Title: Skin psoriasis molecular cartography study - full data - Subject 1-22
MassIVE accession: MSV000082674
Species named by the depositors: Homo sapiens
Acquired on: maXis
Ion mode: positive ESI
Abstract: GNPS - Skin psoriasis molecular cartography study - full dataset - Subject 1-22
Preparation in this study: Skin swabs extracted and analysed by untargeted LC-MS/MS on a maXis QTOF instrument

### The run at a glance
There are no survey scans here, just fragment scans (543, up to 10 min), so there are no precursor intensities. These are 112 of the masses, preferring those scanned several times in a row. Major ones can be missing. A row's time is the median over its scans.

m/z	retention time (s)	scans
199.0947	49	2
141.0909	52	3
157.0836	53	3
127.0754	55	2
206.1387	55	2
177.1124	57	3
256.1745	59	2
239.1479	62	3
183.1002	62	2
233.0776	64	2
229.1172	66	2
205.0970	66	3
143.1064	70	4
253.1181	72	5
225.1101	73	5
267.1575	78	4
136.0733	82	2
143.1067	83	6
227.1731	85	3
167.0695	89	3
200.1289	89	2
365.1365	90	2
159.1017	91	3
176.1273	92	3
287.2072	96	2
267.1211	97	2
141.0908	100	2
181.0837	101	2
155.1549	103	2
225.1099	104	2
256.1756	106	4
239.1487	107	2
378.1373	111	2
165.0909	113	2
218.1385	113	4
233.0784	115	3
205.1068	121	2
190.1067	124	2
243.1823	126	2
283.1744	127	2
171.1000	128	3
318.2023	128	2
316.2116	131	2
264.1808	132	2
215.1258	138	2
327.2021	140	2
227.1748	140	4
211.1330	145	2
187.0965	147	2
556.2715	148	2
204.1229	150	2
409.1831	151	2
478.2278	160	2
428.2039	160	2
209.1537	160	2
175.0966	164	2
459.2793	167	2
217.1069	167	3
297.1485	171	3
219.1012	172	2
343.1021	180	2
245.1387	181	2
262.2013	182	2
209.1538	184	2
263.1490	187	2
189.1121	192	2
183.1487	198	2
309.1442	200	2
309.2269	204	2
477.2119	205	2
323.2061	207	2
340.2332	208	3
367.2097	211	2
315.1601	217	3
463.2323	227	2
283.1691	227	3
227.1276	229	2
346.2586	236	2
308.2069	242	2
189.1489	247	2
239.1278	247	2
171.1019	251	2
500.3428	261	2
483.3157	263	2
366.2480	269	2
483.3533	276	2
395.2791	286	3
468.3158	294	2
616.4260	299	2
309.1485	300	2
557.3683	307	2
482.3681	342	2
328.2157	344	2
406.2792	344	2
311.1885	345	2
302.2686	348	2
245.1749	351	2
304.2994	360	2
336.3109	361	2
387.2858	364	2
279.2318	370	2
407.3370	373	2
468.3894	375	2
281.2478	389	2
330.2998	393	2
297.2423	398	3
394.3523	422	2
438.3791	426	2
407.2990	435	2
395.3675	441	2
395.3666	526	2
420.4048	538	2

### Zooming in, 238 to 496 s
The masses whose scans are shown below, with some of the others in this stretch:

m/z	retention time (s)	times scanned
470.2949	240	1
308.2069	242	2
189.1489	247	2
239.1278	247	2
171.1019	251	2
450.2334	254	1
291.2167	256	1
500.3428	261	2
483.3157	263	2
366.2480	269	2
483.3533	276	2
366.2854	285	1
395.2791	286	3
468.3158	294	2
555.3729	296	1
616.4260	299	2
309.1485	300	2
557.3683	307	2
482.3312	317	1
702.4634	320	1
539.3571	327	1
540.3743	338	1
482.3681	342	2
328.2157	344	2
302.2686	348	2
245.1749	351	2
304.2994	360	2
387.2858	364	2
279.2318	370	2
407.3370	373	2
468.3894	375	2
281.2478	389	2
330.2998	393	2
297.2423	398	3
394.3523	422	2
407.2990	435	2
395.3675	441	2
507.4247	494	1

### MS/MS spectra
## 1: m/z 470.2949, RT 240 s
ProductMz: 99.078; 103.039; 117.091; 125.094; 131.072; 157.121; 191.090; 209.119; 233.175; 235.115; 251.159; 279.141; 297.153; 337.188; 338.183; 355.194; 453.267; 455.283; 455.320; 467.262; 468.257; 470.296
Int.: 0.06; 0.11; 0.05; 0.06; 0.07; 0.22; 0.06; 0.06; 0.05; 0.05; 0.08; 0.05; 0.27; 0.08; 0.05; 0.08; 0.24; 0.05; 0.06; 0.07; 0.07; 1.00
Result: Ion formula C21H44NO10+; adduct and structure open.
Peak assignments:
- m/z 470.296 C21H44NO10+ precursor
- m/z 453.267 C21H41O10+ (loss of NH3)
- m/z 355.194 C15H31O9+ (loss of C6H13NO)
- m/z 338.183 C14H28NO8+ (loss of C7H16O2)
- m/z 337.188 C18H27NO5+•
- m/z 297.153 C12H25O8+ (loss of C9H19NO2)
- m/z 233.175 C12H25O4+
- m/z 209.119 C15H15N+•
- m/z 191.090 C8H15O5+
- m/z 117.091 C6H13O2+
- m/z 103.039 C4H7O3+

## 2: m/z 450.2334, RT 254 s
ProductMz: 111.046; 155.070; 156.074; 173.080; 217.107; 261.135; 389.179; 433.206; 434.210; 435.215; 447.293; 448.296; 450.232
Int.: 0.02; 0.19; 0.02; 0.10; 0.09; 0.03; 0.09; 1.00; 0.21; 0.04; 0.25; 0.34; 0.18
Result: Ion C20H36NO10+, likely [M+NH4]+ of C20H32O10; structure open. Likely class: Carboxylic acids and derivatives.
Candidates for C20H32O10 [M+NH4]+, with the chance of each:
- 1,4,7,14,17,20-hexaoxacyclohexacosane-8,13,21,26-tetrone, O=C1CCCCC(=O)OCCOCCOC(=O)CCCCC(=O)OCCOCCO1, p=0.50
- none of these, p=0.50
Peak assignments:
- m/z 450.232 C20H36NO10+ precursor
- m/z 433.206 C20H33O10+ (loss of NH3)
- m/z 389.179 C18H29O9+ (loss of C2H7NO)
- m/z 217.107 C10H17O5+
- m/z 173.080 C8H13O4+
- m/z 155.070 C8H11O3+

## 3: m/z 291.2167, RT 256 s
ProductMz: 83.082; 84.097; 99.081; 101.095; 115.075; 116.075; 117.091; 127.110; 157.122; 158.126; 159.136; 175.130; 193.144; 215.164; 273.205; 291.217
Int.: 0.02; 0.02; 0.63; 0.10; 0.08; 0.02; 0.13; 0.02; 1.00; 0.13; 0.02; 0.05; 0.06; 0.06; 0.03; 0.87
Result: Ion formula C15H31O5+; adduct and structure open. Likely class: Organooxygen compounds.
Peak assignments:
- m/z 291.217 C15H31O5+ precursor
- m/z 215.164 C12H23O3+ (loss of C3H8O2)
- m/z 193.144 C9H21O4+ (loss of C6H10O)
- m/z 157.122 C9H17O2+ (loss of C6H14O3)
- m/z 117.091 C6H13O2+ (loss of C9H18O3)
- m/z 115.075 C6H11O2+ (loss of C9H20O3)
- m/z 101.095 C6H13O+ (loss of C9H18O4)
- m/z 99.081 C6H11O+ (loss of C9H20O4)

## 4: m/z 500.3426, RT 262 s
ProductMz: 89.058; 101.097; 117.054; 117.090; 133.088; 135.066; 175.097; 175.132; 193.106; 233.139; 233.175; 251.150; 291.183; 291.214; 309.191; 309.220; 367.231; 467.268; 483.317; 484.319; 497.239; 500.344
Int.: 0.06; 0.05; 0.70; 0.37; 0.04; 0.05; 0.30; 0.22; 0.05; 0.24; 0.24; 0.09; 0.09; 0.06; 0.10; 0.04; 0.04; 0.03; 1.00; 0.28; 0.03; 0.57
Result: Ion formula C23H50NO10+; adduct and structure open. This ion alone may not settle the call.
Peak assignments:
- m/z 500.344 C23H50NO10+ precursor
- m/z 483.317 C23H47O10+ (loss of NH3)
- m/z 367.231 C17H35O8+ (loss of C6H15NO2)
- m/z 309.191 C14H29O7+ (loss of C9H21NO3)
- m/z 251.150 C11H23O6+
- m/z 233.175 C12H25O4+
- m/z 233.139 C11H21O5+
- m/z 193.106 C8H17O5+
- m/z 175.132 C9H19O3+
- m/z 175.097 C8H15O4+
- m/z 135.066 C5H11O4+
- m/z 117.090 C6H13O2+
- m/z 117.054 C5H9O3+
- m/z 101.097 C6H13O+

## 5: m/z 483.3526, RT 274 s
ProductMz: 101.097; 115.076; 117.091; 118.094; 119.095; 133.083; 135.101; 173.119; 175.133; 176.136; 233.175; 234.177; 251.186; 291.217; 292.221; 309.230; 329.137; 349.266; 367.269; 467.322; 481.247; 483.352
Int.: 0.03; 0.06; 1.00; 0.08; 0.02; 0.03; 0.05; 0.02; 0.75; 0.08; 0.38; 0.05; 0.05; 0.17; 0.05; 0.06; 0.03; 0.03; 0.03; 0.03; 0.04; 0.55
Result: Ion formula C24H51O9+; adduct and structure open. Likely class: Organooxygen compounds.
Peak assignments:
- m/z 483.352 C24H51O9+ precursor
- m/z 291.217 C15H31O5+ (loss of C9H20O4)
- m/z 251.186 C12H27O5+
- m/z 233.175 C12H25O4+
- m/z 175.133 C9H19O3+
- m/z 135.101 C6H15O3+
- m/z 117.091 C6H13O2+
- m/z 115.076 C6H11O2+

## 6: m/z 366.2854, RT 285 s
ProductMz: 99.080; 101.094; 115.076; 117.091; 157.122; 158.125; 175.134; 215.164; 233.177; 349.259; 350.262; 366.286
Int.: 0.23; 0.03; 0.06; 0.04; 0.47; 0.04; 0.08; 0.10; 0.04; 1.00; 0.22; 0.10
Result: Ion C18H40NO6+, likely [M+NH4]+ of C18H36O6; structure open.
Candidates for C18H36O6 [M+NH4]+, with the chance of each:
- CC1COC(C)COC(C)COC(C)COC(C)COC(C)CO1, p=0.09
- 1,5,9,13,17,21-hexaoxacyclotetracosane, C1COCCCOCCCOCCCOCCCOCCCOC1, p=0.04
- C=CCOCC(C)OCC(C)OCC(C)OCC(C)OCC(C)O, p=0.03
- none of these, p=0.84
Peak assignments:
- m/z 366.286 C18H40NO6+ precursor
- m/z 349.259 C18H37O6+ (loss of NH3)
- m/z 175.134 C9H19O3+ (loss of C9H21NO3)
- m/z 157.122 C9H17O2+
- m/z 115.076 C6H11O2+
- m/z 99.080 C6H11O+

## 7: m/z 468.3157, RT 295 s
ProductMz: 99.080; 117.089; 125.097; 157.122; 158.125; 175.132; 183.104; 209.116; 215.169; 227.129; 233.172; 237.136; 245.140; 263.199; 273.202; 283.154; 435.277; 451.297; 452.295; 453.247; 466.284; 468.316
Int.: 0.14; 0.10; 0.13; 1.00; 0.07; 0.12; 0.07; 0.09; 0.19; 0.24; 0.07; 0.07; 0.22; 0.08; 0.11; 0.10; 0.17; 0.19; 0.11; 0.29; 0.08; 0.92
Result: Ion formula C22H46NO9+; adduct and structure open.
Peak assignments:
- m/z 468.316 C22H46NO9+ precursor
- m/z 245.140 C12H21O5+
- m/z 227.129 C15H17NO+•
- m/z 209.116 C12H17O3+
- m/z 175.132 C9H19O3+
- m/z 157.122 C9H17O2+
- m/z 125.097 C8H13O+
- m/z 99.080 C6H11O+

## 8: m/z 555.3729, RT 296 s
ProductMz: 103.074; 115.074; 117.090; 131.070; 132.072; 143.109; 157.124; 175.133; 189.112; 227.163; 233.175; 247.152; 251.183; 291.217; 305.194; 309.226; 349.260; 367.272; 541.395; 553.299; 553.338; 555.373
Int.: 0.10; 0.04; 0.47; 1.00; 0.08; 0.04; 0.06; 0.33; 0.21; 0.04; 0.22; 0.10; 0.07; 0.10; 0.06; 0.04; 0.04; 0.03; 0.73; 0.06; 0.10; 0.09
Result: Ion C27H55O11+, likely [M+H]+ of C27H54O11; structure open.
Candidates for C27H54O11 [M+H]+, with the chance of each:
- CC(O)COC(C)COC(C)COC(C)COC(C)COC(C)COC(C)COC(C)COCCC(=O)O, p=0.11
- CC(O)COC(C)COC(C)COC(C)COC(C)COC(C)COC(C)COC(C)COC(C)C(=O)O (in silico), p=0.05
- CC(O)COC(C)COC(C)COC(C)C(=O)OC(C)COC(C)COC(C)COC(C)COC(C)CO, p=0.04
- none of these, p=0.80
Peak assignments:
- m/z 555.373 C27H55O11+ precursor
- m/z 349.260 C18H37O6+
- m/z 309.226 C15H33O6+
- m/z 305.194 C15H29O6+
- m/z 291.217 C15H31O5+
- m/z 247.152 C12H23O5+
- m/z 233.175 C12H25O4+
- m/z 227.163 C13H23O3+
- m/z 189.112 C9H17O4+
- m/z 175.133 C9H19O3+
- m/z 131.070 C6H11O3+
- m/z 117.090 C6H13O2+
- m/z 115.074 C6H11O2+
- m/z 103.074 C5H11O2+

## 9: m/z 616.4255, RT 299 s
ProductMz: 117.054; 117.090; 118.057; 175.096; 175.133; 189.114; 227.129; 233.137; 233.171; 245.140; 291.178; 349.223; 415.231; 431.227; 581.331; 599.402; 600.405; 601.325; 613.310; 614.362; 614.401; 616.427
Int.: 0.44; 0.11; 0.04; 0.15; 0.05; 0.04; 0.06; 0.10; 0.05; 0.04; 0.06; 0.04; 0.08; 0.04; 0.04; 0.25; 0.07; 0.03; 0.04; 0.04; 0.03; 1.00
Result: Ion C29H62NO12+, likely [M+NH4]+ of C29H58O12; structure open.
Peak assignments:
- m/z 616.427 C29H62NO12+ precursor
- m/z 599.402 C29H59O12+ (loss of NH3)
- m/z 291.178 C14H27O6+
- m/z 233.137 C11H21O5+
- m/z 227.129 C12H19O4+
- m/z 175.133 C9H19O3+
- m/z 175.096 C8H15O4+
- m/z 117.090 C6H13O2+
- m/z 117.054 C5H9O3+

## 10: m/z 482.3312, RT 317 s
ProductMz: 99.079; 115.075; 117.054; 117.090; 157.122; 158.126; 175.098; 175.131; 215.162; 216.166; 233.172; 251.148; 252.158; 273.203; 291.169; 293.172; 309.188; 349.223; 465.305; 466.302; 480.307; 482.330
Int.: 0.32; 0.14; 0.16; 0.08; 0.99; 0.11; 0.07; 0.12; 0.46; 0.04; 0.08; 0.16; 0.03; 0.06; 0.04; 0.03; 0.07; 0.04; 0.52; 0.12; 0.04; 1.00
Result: Ion C23H48NO9+, likely [M+NH4]+ of C23H44O9; structure open.
Candidates for C23H44O9 [M+NH4]+, with the chance of each:
- C=CCOCC(C)OCC(C)OCC(C)OCC(C)OCC(C)OCC(C)OCC(=O)O (in silico), p=0.11
- none of these, p=0.89
Peak assignments:
- m/z 482.330 C23H48NO9+ precursor
- m/z 466.302 C22H44NO9+ (loss of CH4)
- m/z 465.305 C23H45O9+ (loss of NH3)
- m/z 309.188 C14H29O7+ (loss of C9H19NO2)
- m/z 251.148 C11H23O6+
- m/z 175.131 C9H19O3+
- m/z 157.122 C9H17O2+
- m/z 117.054 C5H9O3+
- m/z 115.075 C6H11O2+
- m/z 99.079 C6H11O+

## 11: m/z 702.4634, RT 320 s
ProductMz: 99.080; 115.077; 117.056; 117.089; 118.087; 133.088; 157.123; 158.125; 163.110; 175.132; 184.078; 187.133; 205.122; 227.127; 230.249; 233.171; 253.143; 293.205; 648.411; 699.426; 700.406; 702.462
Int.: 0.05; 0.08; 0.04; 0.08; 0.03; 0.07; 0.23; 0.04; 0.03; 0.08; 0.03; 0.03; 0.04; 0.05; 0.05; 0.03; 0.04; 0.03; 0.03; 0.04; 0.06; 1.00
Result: By mass alone: 157.123 C9H17O2+, 118.087 C5H12NO2+.

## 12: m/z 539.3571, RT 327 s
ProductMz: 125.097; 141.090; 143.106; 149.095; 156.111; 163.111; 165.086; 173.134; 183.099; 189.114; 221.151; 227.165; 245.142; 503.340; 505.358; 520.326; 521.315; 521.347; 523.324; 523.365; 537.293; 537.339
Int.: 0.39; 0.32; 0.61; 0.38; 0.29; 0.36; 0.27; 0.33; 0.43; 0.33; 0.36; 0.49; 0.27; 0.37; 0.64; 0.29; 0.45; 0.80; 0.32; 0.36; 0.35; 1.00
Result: Best ion formula, uncertain: C30H51O8+.

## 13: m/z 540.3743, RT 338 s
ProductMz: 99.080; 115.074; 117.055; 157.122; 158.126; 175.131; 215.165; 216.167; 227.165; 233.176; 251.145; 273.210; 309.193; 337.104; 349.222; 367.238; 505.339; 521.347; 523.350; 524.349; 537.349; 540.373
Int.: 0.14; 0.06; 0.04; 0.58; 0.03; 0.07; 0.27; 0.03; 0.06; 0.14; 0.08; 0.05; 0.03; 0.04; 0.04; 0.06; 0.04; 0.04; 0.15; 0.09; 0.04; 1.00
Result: Ion C26H54NO10+, likely [M+NH4]+ of C26H50O10; structure open. Likely class: Carboxylic acids and derivatives.
Peak assignments:
- m/z 540.373 C26H54NO10+ precursor
- m/z 523.350 C26H51O10+ (loss of NH3)
- m/z 505.339 C26H49O9+ (loss of H2O + NH3)
- m/z 349.222 C17H33O7+ (loss of C9H21NO3)
- m/z 233.176 C12H25O4+
- m/z 227.165 C13H23O3+
- m/z 215.165 C12H23O3+
- m/z 175.131 C9H19O3+
- m/z 157.122 C9H17O2+
- m/z 117.055 C5H9O3+
- m/z 115.074 C6H11O2+
- m/z 99.080 C6H11O+

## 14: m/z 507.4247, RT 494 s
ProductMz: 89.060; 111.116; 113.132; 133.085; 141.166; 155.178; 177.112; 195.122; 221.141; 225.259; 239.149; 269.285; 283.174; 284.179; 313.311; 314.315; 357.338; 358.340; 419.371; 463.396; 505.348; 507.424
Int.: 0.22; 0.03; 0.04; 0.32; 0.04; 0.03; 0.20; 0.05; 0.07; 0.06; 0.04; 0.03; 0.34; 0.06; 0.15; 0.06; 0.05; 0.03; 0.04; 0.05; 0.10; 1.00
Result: Ion C28H59O7+, likely [M+H]+ of C28H58O7; structure open. Likely class: Organooxygen compounds.
Candidates for C28H58O7 [M+H]+, with the chance of each:
- CCCCCCCCCCCCCCCCOCCOCCOCCOCCOCCOCCO, p=0.38
- none of these, p=0.62
Peak assignments:
- m/z 507.424 C28H59O7+ precursor
- m/z 463.396 C26H55O6+ (loss of C2H4O)
- m/z 419.371 C24H51O5+ (loss of C4H8O2)
- m/z 357.338 C22H45O3+ (loss of C6H14O4)
- m/z 313.311 C20H41O2+ (loss of C8H18O5)
- m/z 283.174 C12H27O7+
- m/z 269.285 C18H37O+
- m/z 239.149 C10H23O6+
- m/z 225.259 C16H33+
- m/z 195.122 C8H19O5+
- m/z 155.178 C11H23+
- m/z 113.132 C8H17+
- m/z 111.116 C8H15+

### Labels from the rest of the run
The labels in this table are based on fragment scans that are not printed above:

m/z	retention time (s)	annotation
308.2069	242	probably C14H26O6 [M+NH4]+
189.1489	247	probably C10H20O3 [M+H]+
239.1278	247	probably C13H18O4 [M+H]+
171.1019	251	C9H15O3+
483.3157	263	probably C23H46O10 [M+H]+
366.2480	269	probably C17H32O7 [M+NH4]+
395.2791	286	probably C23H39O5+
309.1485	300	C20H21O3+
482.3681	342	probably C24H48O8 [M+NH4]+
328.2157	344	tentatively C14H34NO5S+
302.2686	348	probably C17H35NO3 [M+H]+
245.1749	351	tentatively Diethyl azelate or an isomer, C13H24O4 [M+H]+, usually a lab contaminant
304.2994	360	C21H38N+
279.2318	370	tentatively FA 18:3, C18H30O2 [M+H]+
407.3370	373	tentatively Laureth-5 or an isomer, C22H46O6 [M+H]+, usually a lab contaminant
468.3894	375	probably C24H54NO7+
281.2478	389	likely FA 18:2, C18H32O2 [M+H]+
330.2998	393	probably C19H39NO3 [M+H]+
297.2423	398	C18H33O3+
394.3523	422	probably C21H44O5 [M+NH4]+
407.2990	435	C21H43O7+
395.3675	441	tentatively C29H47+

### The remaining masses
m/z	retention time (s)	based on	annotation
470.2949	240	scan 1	C21H44NO10+
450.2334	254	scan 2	probably C20H32O10 [M+NH4]+
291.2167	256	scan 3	C15H31O5+
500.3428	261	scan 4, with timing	probably [M+NH4]+ of the molecule that gives 483.3157 (C23H46O10)
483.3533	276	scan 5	C24H51O9+
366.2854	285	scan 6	probably C18H36O6 [M+NH4]+
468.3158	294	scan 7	C22H46NO9+
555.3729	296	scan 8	probably C27H54O11 [M+H]+
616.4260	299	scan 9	probably C29H58O12 [M+NH4]+
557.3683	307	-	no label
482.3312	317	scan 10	probably C23H44O9 [M+NH4]+
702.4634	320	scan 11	no label
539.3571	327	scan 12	tentatively C30H51O8+
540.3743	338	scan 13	probably C26H50O10 [M+NH4]+
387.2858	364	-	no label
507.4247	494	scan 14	probably C28H58O7 [M+H]+

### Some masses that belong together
- At 263 s, 2 masses probably come from one molecule, C23H46O10: 483.3157 [M+H]+ and 500.3428 [M+NH4]+.